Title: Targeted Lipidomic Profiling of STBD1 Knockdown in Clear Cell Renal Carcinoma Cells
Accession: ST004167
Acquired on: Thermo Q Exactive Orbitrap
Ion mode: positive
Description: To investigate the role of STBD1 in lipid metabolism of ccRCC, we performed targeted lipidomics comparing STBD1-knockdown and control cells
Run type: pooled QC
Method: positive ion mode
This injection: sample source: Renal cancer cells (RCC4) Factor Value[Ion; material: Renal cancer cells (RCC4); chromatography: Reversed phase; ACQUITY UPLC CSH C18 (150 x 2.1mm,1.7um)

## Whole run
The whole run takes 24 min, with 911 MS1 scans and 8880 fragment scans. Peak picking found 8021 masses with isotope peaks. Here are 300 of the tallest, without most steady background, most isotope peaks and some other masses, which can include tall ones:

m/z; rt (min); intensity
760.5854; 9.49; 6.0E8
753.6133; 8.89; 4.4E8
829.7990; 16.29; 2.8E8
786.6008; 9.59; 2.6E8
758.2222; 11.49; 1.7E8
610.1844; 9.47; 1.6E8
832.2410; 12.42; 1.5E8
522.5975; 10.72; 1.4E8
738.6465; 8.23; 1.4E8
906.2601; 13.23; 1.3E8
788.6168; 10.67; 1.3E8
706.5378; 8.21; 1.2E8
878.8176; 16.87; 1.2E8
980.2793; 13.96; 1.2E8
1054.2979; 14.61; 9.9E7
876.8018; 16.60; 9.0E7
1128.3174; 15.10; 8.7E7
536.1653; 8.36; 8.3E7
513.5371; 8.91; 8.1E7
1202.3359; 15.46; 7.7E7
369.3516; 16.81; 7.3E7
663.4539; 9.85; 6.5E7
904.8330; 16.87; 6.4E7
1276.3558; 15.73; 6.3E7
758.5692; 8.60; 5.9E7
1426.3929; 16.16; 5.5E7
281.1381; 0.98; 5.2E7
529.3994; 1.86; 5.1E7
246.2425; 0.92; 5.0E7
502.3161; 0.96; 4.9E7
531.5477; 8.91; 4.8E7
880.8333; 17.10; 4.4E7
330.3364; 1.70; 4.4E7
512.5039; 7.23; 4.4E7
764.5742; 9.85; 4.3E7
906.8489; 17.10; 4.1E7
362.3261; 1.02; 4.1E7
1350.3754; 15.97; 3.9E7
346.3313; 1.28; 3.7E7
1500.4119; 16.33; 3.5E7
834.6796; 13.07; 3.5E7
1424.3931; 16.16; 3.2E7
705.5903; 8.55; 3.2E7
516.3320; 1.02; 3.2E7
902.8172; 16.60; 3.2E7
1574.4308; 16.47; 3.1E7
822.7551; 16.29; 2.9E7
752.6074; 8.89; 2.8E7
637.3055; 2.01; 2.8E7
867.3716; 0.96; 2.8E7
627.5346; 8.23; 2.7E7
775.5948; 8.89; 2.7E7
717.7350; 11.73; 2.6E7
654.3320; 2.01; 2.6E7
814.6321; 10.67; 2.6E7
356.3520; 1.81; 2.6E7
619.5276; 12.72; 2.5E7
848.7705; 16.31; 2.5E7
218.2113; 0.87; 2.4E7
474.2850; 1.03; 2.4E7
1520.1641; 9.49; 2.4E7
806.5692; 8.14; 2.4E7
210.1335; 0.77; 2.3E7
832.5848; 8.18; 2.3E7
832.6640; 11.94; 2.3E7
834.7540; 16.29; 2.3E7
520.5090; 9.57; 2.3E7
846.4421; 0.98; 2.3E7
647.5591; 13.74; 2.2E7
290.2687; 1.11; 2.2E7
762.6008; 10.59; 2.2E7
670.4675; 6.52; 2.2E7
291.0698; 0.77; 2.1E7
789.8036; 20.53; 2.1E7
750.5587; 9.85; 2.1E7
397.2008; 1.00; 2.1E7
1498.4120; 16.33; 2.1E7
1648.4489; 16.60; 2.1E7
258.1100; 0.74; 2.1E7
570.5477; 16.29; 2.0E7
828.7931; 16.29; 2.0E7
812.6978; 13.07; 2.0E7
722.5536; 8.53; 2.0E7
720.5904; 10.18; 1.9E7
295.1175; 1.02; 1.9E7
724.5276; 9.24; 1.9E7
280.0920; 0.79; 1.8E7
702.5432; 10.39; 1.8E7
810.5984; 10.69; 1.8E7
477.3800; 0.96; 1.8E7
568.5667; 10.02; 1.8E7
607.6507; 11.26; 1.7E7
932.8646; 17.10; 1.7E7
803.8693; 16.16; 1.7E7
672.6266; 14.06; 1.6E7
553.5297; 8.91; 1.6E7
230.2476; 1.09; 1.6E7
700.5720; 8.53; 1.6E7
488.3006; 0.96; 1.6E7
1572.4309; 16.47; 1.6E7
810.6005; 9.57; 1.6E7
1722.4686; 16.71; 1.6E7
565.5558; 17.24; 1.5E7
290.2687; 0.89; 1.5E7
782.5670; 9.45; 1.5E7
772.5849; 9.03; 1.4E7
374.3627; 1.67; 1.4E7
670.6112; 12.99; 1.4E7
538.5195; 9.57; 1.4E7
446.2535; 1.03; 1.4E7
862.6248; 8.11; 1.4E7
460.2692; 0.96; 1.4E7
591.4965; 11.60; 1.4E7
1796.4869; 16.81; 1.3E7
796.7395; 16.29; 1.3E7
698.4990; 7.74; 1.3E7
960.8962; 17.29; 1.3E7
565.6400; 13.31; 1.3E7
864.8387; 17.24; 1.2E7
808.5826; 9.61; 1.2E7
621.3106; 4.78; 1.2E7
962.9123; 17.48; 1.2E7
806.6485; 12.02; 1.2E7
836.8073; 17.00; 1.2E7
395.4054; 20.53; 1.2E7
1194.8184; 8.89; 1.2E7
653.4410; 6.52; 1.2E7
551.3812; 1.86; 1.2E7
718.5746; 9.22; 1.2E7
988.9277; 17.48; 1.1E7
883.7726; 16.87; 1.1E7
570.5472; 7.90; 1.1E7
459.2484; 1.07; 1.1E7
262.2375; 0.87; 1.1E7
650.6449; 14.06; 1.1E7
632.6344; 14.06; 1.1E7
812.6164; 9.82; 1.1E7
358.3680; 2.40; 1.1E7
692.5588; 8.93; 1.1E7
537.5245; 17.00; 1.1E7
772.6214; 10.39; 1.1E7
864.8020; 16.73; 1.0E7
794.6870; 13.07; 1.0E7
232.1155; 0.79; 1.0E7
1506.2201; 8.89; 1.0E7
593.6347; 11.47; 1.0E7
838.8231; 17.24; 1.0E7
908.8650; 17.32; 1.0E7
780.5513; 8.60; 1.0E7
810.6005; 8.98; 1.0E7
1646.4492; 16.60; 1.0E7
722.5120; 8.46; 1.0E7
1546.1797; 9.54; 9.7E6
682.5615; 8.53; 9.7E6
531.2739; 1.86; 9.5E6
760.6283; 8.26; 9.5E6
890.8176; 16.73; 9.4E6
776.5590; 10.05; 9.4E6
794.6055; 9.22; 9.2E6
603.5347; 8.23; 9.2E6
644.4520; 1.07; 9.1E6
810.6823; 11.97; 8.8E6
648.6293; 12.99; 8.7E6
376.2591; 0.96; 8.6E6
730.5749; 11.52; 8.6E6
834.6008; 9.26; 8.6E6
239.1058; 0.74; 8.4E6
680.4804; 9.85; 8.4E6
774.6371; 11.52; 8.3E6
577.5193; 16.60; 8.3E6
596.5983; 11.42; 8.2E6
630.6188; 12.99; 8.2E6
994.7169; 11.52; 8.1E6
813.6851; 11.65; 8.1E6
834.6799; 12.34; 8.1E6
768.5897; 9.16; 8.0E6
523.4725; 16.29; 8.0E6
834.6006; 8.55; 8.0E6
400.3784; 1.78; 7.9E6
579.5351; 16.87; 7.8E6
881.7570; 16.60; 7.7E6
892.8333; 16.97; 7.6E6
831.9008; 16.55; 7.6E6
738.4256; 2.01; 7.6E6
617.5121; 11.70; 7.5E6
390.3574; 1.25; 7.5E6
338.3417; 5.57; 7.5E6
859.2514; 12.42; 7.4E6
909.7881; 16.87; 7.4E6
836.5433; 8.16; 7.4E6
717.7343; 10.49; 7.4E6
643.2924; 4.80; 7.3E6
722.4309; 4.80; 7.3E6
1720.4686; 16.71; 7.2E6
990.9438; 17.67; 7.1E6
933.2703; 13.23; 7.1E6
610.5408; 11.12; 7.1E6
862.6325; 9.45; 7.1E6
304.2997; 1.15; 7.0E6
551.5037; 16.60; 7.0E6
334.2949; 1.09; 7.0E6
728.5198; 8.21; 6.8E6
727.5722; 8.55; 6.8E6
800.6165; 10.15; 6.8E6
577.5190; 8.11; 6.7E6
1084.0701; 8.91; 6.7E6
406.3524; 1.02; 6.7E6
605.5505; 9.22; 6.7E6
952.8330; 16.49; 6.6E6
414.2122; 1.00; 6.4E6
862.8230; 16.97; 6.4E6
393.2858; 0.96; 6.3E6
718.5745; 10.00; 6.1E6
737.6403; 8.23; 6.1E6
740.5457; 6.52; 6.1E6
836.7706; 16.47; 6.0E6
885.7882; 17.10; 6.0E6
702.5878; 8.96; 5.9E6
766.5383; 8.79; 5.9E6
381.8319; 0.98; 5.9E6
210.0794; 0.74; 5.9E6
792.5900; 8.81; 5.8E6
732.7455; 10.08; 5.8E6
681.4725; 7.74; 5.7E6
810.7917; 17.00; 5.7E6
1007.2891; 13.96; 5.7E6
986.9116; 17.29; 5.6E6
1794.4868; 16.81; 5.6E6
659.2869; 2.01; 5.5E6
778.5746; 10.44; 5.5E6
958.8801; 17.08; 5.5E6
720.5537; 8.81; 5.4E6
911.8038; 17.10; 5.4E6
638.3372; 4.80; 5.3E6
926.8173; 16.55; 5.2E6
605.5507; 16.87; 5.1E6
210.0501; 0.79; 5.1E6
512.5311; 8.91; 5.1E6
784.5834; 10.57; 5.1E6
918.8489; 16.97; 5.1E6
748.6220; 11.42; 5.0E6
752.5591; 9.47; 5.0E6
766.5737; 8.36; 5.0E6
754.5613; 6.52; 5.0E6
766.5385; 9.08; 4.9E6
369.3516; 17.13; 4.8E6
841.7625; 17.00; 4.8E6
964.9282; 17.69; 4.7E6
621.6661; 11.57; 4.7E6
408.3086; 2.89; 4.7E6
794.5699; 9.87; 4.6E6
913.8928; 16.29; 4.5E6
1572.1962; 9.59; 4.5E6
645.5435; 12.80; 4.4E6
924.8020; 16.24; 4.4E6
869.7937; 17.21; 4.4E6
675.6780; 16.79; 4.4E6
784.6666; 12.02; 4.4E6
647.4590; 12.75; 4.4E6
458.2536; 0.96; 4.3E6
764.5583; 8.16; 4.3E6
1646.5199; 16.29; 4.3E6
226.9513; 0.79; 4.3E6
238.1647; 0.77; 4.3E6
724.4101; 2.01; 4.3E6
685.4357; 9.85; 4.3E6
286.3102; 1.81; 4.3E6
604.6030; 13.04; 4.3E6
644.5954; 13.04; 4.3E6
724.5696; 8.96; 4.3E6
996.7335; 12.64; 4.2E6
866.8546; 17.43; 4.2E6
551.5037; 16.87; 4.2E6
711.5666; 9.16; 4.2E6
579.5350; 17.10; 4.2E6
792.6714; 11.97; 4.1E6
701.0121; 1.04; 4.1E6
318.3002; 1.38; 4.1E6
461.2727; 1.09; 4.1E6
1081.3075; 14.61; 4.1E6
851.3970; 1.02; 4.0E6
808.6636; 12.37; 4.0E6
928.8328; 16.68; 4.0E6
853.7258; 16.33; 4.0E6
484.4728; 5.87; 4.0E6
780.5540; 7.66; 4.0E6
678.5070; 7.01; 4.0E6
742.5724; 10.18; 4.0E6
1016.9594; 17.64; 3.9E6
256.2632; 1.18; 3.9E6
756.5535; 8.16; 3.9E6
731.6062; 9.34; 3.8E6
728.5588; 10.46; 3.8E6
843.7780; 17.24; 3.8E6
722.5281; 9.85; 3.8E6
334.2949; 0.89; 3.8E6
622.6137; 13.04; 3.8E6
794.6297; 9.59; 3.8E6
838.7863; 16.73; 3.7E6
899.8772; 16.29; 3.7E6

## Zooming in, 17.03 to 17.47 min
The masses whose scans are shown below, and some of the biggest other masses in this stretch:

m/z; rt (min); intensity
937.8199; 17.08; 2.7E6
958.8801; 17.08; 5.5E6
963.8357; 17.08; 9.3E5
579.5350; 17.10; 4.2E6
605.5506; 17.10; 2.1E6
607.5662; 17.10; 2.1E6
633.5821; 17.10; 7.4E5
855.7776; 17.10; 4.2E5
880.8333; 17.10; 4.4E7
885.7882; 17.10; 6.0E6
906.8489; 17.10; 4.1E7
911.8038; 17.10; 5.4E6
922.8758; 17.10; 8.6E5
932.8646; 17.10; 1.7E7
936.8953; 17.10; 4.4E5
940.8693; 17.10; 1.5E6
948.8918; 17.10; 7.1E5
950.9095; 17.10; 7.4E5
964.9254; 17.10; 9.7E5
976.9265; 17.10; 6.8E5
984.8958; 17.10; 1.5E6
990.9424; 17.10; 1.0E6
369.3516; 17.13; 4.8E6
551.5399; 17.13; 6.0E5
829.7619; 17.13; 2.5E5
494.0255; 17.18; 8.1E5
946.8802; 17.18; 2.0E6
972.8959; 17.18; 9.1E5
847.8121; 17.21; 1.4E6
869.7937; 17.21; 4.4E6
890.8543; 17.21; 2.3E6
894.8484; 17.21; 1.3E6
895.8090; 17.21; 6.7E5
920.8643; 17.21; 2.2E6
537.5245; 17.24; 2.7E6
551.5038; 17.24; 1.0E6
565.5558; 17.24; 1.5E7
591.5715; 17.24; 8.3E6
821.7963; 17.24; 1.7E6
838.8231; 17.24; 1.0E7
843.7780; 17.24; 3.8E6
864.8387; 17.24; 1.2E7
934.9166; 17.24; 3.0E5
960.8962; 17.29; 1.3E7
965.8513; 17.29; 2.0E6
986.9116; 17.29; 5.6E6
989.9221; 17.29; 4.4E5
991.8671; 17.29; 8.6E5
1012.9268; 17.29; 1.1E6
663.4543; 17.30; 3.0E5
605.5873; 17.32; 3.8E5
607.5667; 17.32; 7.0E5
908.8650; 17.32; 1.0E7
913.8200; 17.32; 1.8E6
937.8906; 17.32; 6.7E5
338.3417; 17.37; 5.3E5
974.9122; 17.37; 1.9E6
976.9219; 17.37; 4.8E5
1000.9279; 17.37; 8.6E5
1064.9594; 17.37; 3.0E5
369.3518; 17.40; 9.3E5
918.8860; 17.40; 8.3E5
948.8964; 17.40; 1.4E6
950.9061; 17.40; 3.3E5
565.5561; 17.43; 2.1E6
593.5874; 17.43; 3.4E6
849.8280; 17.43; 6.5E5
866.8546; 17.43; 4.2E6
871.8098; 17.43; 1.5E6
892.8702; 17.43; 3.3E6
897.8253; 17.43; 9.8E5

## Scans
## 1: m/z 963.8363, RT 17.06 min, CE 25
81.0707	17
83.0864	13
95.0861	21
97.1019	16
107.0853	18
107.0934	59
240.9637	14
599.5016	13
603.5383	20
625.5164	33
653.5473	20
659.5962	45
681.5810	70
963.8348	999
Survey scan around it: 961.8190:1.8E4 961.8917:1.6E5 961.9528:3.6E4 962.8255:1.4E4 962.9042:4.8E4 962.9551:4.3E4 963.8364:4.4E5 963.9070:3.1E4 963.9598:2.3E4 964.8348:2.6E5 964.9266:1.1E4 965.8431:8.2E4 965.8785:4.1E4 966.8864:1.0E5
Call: C61H112NaO6+; most likely C61H112O6 as [M+Na]+. No structure assigned. Class: Glycerolipids.
Fragment ions:
- 81.0707 C6H9+
- 83.0864 C6H11+
- 95.0861 C7H11+
- 97.1019 C7H13+
- 107.0853 C8H11+
- 603.5383 C39H71O4+
- 659.5962 C41H80NaO4+
- 681.5810 C43H78NaO4+
- 963.8348 C61H112NaO6+ (precursor)

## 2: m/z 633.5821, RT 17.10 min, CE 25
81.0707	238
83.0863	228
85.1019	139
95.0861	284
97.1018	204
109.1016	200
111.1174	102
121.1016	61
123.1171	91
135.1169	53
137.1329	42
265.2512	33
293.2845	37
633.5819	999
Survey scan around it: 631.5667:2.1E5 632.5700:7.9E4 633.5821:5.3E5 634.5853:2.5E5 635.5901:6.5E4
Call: Ion formula C41H77O4+; adduct and structure open.
Fragment ions:
- 81.0707 C6H9+
- 83.0863 C6H11+
- 85.1019 C6H13+
- 95.0861 C7H11+
- 97.1018 C7H13+
- 109.1016 C8H13+
- 111.1174 C8H15+
- 121.1016 C9H13+
- 123.1171 C9H15+
- 135.1169 C10H15+
- 137.1329 C10H17+
- 293.2845 C20H37O+
- 633.5819 C41H77O4+ (precursor)

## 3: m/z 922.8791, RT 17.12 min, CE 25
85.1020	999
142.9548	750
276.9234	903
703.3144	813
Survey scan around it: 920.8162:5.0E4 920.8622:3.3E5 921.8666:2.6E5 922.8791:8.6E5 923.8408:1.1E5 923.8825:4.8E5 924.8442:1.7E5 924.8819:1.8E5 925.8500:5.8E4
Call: Ion formula probably C58H116NO6+.

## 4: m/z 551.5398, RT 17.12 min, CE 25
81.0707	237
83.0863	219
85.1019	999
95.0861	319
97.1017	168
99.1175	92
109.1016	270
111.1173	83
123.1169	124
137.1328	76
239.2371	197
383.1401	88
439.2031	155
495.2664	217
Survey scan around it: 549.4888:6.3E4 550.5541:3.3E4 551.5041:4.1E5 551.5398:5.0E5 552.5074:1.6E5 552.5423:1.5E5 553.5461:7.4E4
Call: Ion formula C36H71O3+; adduct and structure open.
Fragment ions:
- 81.0707 C6H9+
- 83.0863 C6H11+
- 85.1019 C6H13+
- 95.0861 C7H11+
- 97.1017 C7H13+
- 99.1175 C7H15+
- 109.1016 C8H13+
- 111.1173 C8H15+
- 123.1169 C9H15+
- 137.1328 C10H17+

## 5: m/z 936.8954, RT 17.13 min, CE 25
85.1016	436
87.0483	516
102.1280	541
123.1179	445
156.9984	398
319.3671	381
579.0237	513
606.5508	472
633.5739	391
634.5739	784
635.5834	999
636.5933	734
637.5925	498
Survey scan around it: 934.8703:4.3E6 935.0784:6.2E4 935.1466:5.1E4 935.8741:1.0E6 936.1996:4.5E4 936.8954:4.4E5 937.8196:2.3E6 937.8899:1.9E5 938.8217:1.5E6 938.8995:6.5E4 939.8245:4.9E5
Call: Ion formula probably C59H118NO6+. Much of the strong signal is not assigned to this ion.

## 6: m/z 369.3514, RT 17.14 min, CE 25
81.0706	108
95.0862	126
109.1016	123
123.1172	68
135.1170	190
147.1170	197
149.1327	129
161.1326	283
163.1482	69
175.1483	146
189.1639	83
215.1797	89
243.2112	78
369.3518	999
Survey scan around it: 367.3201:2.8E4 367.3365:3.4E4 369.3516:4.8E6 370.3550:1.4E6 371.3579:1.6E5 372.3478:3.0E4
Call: Ion formula C27H45+; adduct and structure open. Class: Steroids and steroid derivatives. Possibly formed in the source.
Fragment ions:
- 81.0706 C6H9+
- 95.0862 C7H11+
- 109.1016 C8H13+
- 123.1172 C9H15+
- 135.1170 C10H15+
- 147.1170 C11H15+
- 149.1327 C11H17+
- 161.1326 C12H17+
- 163.1482 C12H19+
- 175.1483 C13H19+
- 189.1639 C14H21+
- 215.1797 C16H23+
- 243.2112 C18H27+
- 369.3518 C27H45+ (precursor)

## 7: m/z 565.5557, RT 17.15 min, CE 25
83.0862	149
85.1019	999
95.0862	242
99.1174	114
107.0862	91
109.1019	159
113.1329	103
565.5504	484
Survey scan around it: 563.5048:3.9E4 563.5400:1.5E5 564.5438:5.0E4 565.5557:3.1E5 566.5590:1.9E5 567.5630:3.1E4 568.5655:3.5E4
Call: The ion is best explained as C37H73O3+.
Fragment ions:
- 83.0862 C6H11+
- 85.1019 C6H13+
- 95.0862 C7H11+
- 99.1174 C7H15+
- 107.0862 C8H11+
- 109.1019 C8H13+
- 113.1329 C8H17+

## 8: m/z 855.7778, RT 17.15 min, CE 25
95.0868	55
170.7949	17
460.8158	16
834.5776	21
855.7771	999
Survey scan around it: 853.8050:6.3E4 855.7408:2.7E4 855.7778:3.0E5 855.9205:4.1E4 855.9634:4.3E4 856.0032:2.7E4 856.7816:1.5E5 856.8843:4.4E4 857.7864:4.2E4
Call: Ion formula probably C54H104NaO5+.
Fragment ions:
- 95.0868 C7H11+
- 855.7771 C54H104NaO5+ (precursor)

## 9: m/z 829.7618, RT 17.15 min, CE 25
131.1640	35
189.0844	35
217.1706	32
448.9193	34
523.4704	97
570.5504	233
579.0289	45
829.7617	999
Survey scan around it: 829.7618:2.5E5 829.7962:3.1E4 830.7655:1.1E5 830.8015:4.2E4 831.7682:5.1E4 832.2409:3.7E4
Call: Ion formula C52H102NaO5+; adduct and structure open. Another ion of the same compound would help confirm this.

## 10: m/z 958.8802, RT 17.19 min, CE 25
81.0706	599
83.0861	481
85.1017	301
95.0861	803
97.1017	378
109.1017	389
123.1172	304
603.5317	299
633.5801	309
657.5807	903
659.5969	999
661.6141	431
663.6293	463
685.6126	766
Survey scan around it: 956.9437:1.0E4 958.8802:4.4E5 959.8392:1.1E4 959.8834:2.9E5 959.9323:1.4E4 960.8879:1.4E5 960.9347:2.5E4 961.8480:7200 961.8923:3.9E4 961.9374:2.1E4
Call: Comes out with scan 1, and the two masses fit one molecule, C61H112O6, as [M+Na]+ there and [M+NH4]+ here. Lipid: TG 58:3 (C61H112O6, [M+NH4]+). Only the total of carbons and double bonds is known.
Fragment ions:
- 81.0706 C6H9+
- 83.0861 C6H11+
- 85.1017 C6H13+
- 95.0861 C7H11+
- 97.1017 C7H13+
- 109.1017 C8H13+
- 123.1172 C9H15+
- 661.6141 C43H81O4+

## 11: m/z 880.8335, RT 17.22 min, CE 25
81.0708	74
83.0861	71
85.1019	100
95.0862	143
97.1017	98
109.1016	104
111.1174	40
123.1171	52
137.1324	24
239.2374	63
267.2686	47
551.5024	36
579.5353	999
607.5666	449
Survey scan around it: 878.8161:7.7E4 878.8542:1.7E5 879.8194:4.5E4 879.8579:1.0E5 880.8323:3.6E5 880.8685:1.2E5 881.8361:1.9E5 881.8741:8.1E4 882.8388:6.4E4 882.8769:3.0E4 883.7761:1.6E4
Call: triacylglycerol; TG 52:0; C55H106O6; [M+NH4]+.
Fragment ions:
- 81.0708 C6H9+
- 83.0861 C6H11+
- 85.1019 C6H13+
- 95.0862 C7H11+
- 97.1017 C7H13+
- 109.1016 C8H13+
- 123.1171 C9H15+
- 239.2374 C16H31O+

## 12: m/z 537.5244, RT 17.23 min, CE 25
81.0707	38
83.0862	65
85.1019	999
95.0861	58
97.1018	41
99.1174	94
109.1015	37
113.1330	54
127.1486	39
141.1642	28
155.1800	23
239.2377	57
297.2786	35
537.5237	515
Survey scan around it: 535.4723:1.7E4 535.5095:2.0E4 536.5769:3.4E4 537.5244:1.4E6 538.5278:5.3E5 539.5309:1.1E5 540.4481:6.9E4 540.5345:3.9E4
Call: Ion formula probably C35H69O3+. A better scan would help confirm this.
Fragment ions:
- 83.0862 C6H11+
- 85.1019 C6H13+
- 95.0861 C7H11+
- 97.1018 C7H13+
- 99.1174 C7H15+
- 113.1330 C8H17+
- 239.2377 C16H31O+
- 537.5237 C35H69O3+ (precursor)

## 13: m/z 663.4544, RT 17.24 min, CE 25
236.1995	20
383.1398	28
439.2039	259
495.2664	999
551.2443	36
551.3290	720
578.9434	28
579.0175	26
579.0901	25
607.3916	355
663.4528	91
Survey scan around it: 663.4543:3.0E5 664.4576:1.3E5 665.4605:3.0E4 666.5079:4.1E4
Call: Likely Tris(2,4-di-tert-butylphenyl)phosphate, CC(C)(C)c1ccc(OP(=O)(Oc2ccc(C(C)(C)C)cc2C(C)(C)C)Oc2ccc(C(C)(C)C)cc2C(C)(C)C)c(C(C)(C)C)c1 (C42H63O4P, [M+H]+).

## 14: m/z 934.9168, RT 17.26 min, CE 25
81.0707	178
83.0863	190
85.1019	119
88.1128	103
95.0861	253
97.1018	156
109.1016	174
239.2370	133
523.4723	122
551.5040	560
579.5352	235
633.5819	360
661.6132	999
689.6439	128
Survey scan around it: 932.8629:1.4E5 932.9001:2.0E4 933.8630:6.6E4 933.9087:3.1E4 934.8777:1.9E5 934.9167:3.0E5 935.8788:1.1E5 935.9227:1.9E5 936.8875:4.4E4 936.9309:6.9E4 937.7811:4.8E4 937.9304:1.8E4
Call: Ion formula probably C60H120NO5+. A better scan would help confirm this.

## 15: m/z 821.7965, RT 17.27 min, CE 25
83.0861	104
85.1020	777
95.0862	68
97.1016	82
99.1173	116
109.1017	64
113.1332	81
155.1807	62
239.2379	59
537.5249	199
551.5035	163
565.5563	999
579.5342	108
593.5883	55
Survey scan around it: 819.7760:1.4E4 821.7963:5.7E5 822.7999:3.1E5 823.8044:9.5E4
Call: Ion formula probably C53H105O5+.
Fragment ions:
- 83.0861 C6H11+
- 85.1020 C6H13+
- 95.0862 C7H11+
- 97.1016 C7H13+
- 99.1173 C7H15+
- 109.1017 C8H13+
- 113.1332 C8H17+
- 155.1807 C11H23+
- 239.2379 C16H31O+
- 537.5249 C35H69O3+
- 565.5563 C37H73O3+
- 593.5883 C39H77O3+

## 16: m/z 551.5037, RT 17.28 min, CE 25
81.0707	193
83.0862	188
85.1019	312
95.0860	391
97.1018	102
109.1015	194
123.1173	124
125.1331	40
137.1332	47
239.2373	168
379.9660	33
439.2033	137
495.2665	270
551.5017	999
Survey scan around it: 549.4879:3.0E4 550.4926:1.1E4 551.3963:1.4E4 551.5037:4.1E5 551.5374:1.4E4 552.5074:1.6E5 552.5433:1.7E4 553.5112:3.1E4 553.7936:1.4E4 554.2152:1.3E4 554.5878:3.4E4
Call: By mass alone: 137.1332 C10H17+, 125.1331 C9H17+, 123.1173 C9H15+, 109.1015 C8H13+, 97.1018 C7H13+, 95.0860 C7H11+, 85.1019 C6H13+, 83.0862 C6H11+, 81.0707 C6H9+.

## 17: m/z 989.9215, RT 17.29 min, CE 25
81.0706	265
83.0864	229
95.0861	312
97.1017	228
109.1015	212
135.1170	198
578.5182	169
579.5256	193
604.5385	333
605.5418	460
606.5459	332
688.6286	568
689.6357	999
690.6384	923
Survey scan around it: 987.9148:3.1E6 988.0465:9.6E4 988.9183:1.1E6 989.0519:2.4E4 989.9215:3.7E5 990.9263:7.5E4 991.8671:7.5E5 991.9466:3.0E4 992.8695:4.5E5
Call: Ion formula C62H121N2O6+; adduct and structure open. Another ion of the same compound would help confirm this.
Fragment ions:
- 81.0706 C6H9+
- 83.0864 C6H11+
- 95.0861 C7H11+
- 97.1017 C7H13+
- 109.1015 C8H13+
- 135.1170 C10H15+
- 578.5182 C36H68NO4+
- 605.5418 C38H71NO4+•
- 688.6286 C44H82NO4+
- 689.6357 C44H83NO4+•

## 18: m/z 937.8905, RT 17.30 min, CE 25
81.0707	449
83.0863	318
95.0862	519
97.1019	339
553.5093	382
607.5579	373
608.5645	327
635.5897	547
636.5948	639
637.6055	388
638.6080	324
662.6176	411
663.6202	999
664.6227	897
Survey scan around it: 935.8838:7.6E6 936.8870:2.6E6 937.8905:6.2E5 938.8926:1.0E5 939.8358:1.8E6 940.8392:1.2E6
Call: Ion formula C58H117N2O6+; adduct and structure open. Another ion of the same compound would help confirm this.
Fragment ions:
- 81.0707 C6H9+
- 83.0863 C6H11+
- 95.0862 C7H11+
- 97.1019 C7H13+
- 608.5645 C38H74NO4+
- 636.5948 C40H78NO4+

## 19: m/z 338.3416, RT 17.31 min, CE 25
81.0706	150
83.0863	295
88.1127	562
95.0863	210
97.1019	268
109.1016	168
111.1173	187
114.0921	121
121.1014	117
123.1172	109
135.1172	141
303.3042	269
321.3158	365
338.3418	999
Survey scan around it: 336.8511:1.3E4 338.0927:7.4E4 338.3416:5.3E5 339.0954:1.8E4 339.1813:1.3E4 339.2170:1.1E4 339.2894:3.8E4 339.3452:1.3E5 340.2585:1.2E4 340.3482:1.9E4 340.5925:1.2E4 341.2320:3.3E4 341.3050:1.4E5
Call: C22H44NO+; most likely C22H43NO as [M+H]+. No structure assigned. Class: Fatty Acyls.
Fragment ions:
- 81.0706 C6H9+
- 83.0863 C6H11+
- 88.1127 C5H14N+
- 95.0863 C7H11+
- 97.1019 C7H13+
- 109.1016 C8H13+
- 111.1173 C8H15+
- 114.0921 C6H12NO+
- 121.1014 C9H13+
- 123.1172 C9H15+
- 135.1172 C10H15+
- 321.3158 C22H41O+ (loss of NH3)
- 338.3418 C22H44NO+ (precursor)

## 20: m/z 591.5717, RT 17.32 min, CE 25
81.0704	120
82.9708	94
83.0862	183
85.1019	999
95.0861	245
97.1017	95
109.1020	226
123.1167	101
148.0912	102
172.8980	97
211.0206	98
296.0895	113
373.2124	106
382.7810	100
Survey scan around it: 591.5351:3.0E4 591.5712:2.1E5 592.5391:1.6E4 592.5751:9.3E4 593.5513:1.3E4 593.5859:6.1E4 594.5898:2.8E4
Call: Formula candidates: C39H75O3+ 0.87. If C39H75O3+: assigned product ions: 123.1167 C9H15+, 109.1020 C8H13+, 97.1017 C7H13+, 95.0861 C7H11+, 85.1019 C6H13+, 83.0862 C6H11+, 81.0704 C6H9+.

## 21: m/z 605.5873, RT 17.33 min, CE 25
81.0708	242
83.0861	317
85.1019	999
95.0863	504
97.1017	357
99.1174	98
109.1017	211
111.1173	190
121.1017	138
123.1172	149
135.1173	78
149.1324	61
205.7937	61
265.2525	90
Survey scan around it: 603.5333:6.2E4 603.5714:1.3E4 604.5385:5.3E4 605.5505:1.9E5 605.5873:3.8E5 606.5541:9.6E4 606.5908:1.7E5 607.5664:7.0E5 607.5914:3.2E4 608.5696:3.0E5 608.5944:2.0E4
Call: The ion is best explained as C40H77O3+.
Fragment ions:
- 81.0708 C6H9+
- 83.0861 C6H11+
- 85.1019 C6H13+
- 95.0863 C7H11+
- 97.1017 C7H13+
- 99.1174 C7H15+
- 109.1017 C8H13+
- 111.1173 C8H15+
- 121.1017 C9H13+
- 123.1172 C9H15+
- 135.1173 C10H15+
- 149.1324 C11H17+

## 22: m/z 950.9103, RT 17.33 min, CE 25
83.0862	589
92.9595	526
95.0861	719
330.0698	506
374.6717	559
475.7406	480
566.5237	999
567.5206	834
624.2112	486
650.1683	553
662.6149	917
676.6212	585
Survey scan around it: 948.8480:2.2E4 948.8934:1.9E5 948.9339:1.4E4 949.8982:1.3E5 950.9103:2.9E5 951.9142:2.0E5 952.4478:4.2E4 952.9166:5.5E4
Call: Ion formula probably C60H120NO6+. A better scan would help confirm this.

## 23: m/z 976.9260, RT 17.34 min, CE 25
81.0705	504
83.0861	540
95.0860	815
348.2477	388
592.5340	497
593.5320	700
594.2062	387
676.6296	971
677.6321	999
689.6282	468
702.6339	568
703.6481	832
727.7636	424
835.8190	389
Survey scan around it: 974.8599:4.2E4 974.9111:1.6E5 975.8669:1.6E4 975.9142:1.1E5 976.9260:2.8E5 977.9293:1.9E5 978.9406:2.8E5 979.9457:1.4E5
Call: Ion formula probably C62H122NO6+.

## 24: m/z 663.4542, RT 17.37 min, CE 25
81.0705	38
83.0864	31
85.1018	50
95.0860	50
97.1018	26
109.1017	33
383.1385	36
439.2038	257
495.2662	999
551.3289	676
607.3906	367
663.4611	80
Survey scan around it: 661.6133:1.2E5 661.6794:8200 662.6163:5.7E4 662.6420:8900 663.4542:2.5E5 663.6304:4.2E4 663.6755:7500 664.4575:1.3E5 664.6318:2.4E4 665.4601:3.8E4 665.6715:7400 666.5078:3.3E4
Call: Likely Tris(2,4-di-tert-butylphenyl)phosphate, CC(C)(C)c1ccc(OP(=O)(Oc2ccc(C(C)(C)C)cc2C(C)(C)C)Oc2ccc(C(C)(C)C)cc2C(C)(C)C)c(C(C)(C)C)c1 (C42H63O4P, [M+H]+).

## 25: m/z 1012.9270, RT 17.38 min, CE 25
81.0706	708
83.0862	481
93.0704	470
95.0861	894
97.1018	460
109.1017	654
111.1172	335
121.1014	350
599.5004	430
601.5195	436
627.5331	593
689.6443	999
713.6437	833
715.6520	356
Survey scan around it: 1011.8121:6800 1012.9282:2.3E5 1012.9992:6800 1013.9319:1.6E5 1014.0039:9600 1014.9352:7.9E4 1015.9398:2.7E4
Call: Ion formula C65H122NO6+; adduct and structure open. Class: Glycerolipids.
Fragment ions:
- 81.0706 C6H9+
- 83.0862 C6H11+
- 93.0704 C7H9+
- 95.0861 C7H11+
- 97.1018 C7H13+
- 109.1017 C8H13+
- 111.1172 C8H15+
- 121.1014 C9H13+
- 715.6520 C46H85NO4+•

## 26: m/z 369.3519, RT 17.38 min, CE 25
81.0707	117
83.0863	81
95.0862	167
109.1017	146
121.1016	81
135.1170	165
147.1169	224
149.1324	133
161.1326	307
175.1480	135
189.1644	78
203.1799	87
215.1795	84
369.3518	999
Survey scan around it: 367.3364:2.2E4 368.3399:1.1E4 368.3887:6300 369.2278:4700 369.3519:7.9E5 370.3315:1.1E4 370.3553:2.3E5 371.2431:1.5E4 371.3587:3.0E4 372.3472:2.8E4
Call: Tentatively 5-beta-cholestan-3-beta,6-beta-diol, CC(C)CCCC(C)C1CCC2C3CC(O)C4CC(O)CCC4(C)C3CCC12C or a related isomer (C27H48O2, [M+H-2H2O]+). Class: Steroids and steroid derivatives.
Fragment ions:
- 81.0707 C6H9+
- 83.0863 C6H11+
- 95.0862 C7H11+
- 109.1017 C8H13+
- 121.1016 C9H13+
- 135.1170 C10H15+
- 147.1169 C11H15+
- 149.1324 C11H17+
- 161.1326 C12H17+
- 175.1480 C13H19+
- 189.1644 C14H21+
- 203.1799 C15H23+
- 369.3518 C27H45+ (precursor)

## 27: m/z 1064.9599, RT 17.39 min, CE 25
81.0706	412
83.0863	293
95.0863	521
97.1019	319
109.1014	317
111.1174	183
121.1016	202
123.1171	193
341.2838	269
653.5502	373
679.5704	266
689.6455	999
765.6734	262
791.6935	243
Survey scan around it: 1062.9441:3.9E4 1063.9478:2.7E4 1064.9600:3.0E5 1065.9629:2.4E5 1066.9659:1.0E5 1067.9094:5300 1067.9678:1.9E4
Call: C69H126NO6+; most likely C69H122O6 as [M+NH4]+. No structure assigned.
Fragment ions:
- 81.0706 C6H9+
- 83.0863 C6H11+
- 95.0863 C7H11+
- 97.1019 C7H13+
- 109.1014 C8H13+
- 111.1174 C8H15+
- 121.1016 C9H13+
- 123.1171 C9H15+
- 679.5704 C45H75O4+
- 689.6455 C45H85O4+
- 791.6935 C53H91O4+

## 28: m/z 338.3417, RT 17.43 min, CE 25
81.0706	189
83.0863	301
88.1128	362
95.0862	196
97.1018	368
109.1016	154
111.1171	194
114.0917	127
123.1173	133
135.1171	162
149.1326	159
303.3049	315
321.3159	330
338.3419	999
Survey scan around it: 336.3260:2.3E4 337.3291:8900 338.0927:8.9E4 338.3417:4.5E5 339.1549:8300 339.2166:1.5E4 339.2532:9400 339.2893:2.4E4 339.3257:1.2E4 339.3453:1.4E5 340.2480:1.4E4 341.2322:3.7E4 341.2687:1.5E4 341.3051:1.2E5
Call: C22H44NO+; most likely C22H43NO as [M+H]+. No structure assigned. Class: Fatty Acyls.
Fragment ions:
- 81.0706 C6H9+
- 83.0863 C6H11+
- 88.1128 C5H14N+
- 95.0862 C7H11+
- 97.1018 C7H13+
- 109.1016 C8H13+
- 111.1171 C8H15+
- 114.0917 C6H12NO+
- 123.1173 C9H15+
- 135.1171 C10H15+
- 149.1326 C11H17+
- 321.3159 C22H41O+ (loss of NH3)
- 338.3419 C22H44NO+ (precursor)

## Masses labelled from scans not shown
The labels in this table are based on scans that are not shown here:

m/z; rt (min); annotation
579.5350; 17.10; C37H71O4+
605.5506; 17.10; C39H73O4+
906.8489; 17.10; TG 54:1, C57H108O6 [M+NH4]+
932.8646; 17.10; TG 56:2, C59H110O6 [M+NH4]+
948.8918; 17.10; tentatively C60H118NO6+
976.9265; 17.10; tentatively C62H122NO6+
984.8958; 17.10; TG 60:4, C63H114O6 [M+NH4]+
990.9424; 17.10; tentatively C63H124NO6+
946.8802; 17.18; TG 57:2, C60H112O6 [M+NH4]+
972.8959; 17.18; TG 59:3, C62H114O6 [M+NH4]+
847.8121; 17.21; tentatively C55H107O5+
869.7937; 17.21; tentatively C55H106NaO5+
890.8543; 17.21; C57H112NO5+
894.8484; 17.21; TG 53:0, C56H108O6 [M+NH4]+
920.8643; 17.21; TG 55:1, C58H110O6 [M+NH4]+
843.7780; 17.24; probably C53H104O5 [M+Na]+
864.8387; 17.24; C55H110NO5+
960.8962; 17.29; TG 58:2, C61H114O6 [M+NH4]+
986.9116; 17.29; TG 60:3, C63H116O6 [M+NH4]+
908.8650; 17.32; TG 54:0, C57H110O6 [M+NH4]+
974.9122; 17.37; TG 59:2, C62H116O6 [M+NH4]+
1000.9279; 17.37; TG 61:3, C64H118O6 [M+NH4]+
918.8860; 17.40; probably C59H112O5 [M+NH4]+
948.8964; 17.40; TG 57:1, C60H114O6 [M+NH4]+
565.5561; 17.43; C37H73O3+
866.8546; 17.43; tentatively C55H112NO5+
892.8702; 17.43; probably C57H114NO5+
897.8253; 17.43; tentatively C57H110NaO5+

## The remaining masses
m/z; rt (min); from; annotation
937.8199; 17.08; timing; probably [M+Na]+ of the molecule that gives 932.8646 (TG 56:2)
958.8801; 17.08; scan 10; TG 58:3, C61H112O6 [M+NH4]+
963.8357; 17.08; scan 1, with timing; probably [M+Na]+ of the molecule that gives 958.8801 (TG 58:3)
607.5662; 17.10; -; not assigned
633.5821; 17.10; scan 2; C41H77O4+
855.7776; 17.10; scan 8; tentatively C54H104NaO5+
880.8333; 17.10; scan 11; TG 52:0, C55H106O6 [M+NH4]+
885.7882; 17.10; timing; probably [M+Na]+ of the molecule that gives 880.8333 (TG 52:0)
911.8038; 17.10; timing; probably [M+Na]+ of the molecule that gives 906.8489 (TG 54:1)
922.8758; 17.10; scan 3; tentatively C58H116NO6+
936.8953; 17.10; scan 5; tentatively C59H118NO6+ (the spectrum may be mixed)
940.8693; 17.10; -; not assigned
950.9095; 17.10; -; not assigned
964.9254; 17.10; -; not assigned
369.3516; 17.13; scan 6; C27H45+
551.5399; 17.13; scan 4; C36H71O3+
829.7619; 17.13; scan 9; probably C52H102NaO5+
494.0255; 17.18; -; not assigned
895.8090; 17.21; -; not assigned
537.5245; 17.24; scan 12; tentatively C35H69O3+
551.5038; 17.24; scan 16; not assigned
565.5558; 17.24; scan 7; C37H73O3+
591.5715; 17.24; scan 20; not assigned
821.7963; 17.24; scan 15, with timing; probably [M+H]+ of the molecule that gives 843.7780 (C53H104O5)
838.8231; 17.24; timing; probably [M+NH4]+ of the molecule that gives 843.7780 (C53H104O5)
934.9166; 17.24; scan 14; tentatively C60H120NO5+
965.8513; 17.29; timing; probably [M+Na]+ of the molecule that gives 960.8962 (TG 58:2)
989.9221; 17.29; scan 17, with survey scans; probably an isotope peak of 986.9116, and not the ion that its scan alone suggests
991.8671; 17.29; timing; probably [M+Na]+ of the molecule that gives 986.9116 (TG 60:3)
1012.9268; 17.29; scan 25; C65H122NO6+
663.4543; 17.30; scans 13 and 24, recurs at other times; likely Tris(2,4-di-tert-butylphenyl)phosphate, C42H63O4P [M+H]+, usually a lab contaminant (perhaps background, or a peak's tail)
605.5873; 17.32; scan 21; C40H77O3+
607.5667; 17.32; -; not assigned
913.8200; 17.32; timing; probably [M+Na]+ of the molecule that gives 908.8650 (TG 54:0)
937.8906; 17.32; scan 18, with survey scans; probably an isotope peak of 934.8806, and not the ion that its scan alone suggests
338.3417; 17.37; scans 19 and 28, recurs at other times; probably C22H43NO [M+H]+ (perhaps background, or a peak's tail)
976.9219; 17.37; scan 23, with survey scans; probably an isotope peak of 974.9122, and not the ion that its scan alone suggests
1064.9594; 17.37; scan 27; probably C69H122O6 [M+NH4]+
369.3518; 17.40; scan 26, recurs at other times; tentatively 5-beta-cholestan-3-beta,6-beta-diol or an isomer, C27H48O2 [M+H-2H2O]+ (perhaps background, or a peak's tail)
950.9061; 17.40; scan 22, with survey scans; probably an isotope peak of 948.8964, and not the ion that its scan alone suggests
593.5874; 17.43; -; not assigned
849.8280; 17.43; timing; probably [M+H]+ of the molecule that gives 866.8546 (tentatively C55H108O5)
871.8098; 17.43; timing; probably [M+Na]+ of the molecule that gives 866.8546 (tentatively C55H108O5)

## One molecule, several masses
- At 17.08 min, 2 masses probably come from one molecule, TG 58:3 (C61H112O6): 958.8801 [M+NH4]+ and 963.8357 [M+Na]+.
- At 17.10 min, 2 masses probably come from one molecule, TG 52:0 (C55H106O6): 880.8333 [M+NH4]+ and 885.7882 [M+Na]+.
- At 17.10 min, 2 masses probably come from one molecule, TG 54:1 (C57H108O6): 906.8489 [M+NH4]+ and 911.8038 [M+Na]+.
- At 17.10 min, 2 masses probably come from one molecule, TG 56:2 (C59H110O6): 932.8646 [M+NH4]+ and 937.8199 [M+Na]+.
- At 17.24 min, 3 masses probably come from one molecule, C53H104O5: 843.7780 [M+Na]+, 821.7963 [M+H]+ and 838.8231 [M+NH4]+.
- At 17.29 min, 2 masses probably come from one molecule, TG 58:2 (C61H114O6): 960.8962 [M+NH4]+ and 965.8513 [M+Na]+.
- At 17.29 min, 2 masses probably come from one molecule, TG 60:3 (C63H116O6): 986.9116 [M+NH4]+ and 991.8671 [M+Na]+.
- At 17.32 min, 2 masses probably come from one molecule, TG 54:0 (C57H110O6): 908.8650 [M+NH4]+ and 913.8200 [M+Na]+.
- At 17.43 min, 3 masses probably come from one molecule, C55H108O5: 866.8546 [M+NH4]+, 849.8280 [M+H]+ and 871.8098 [M+Na]+.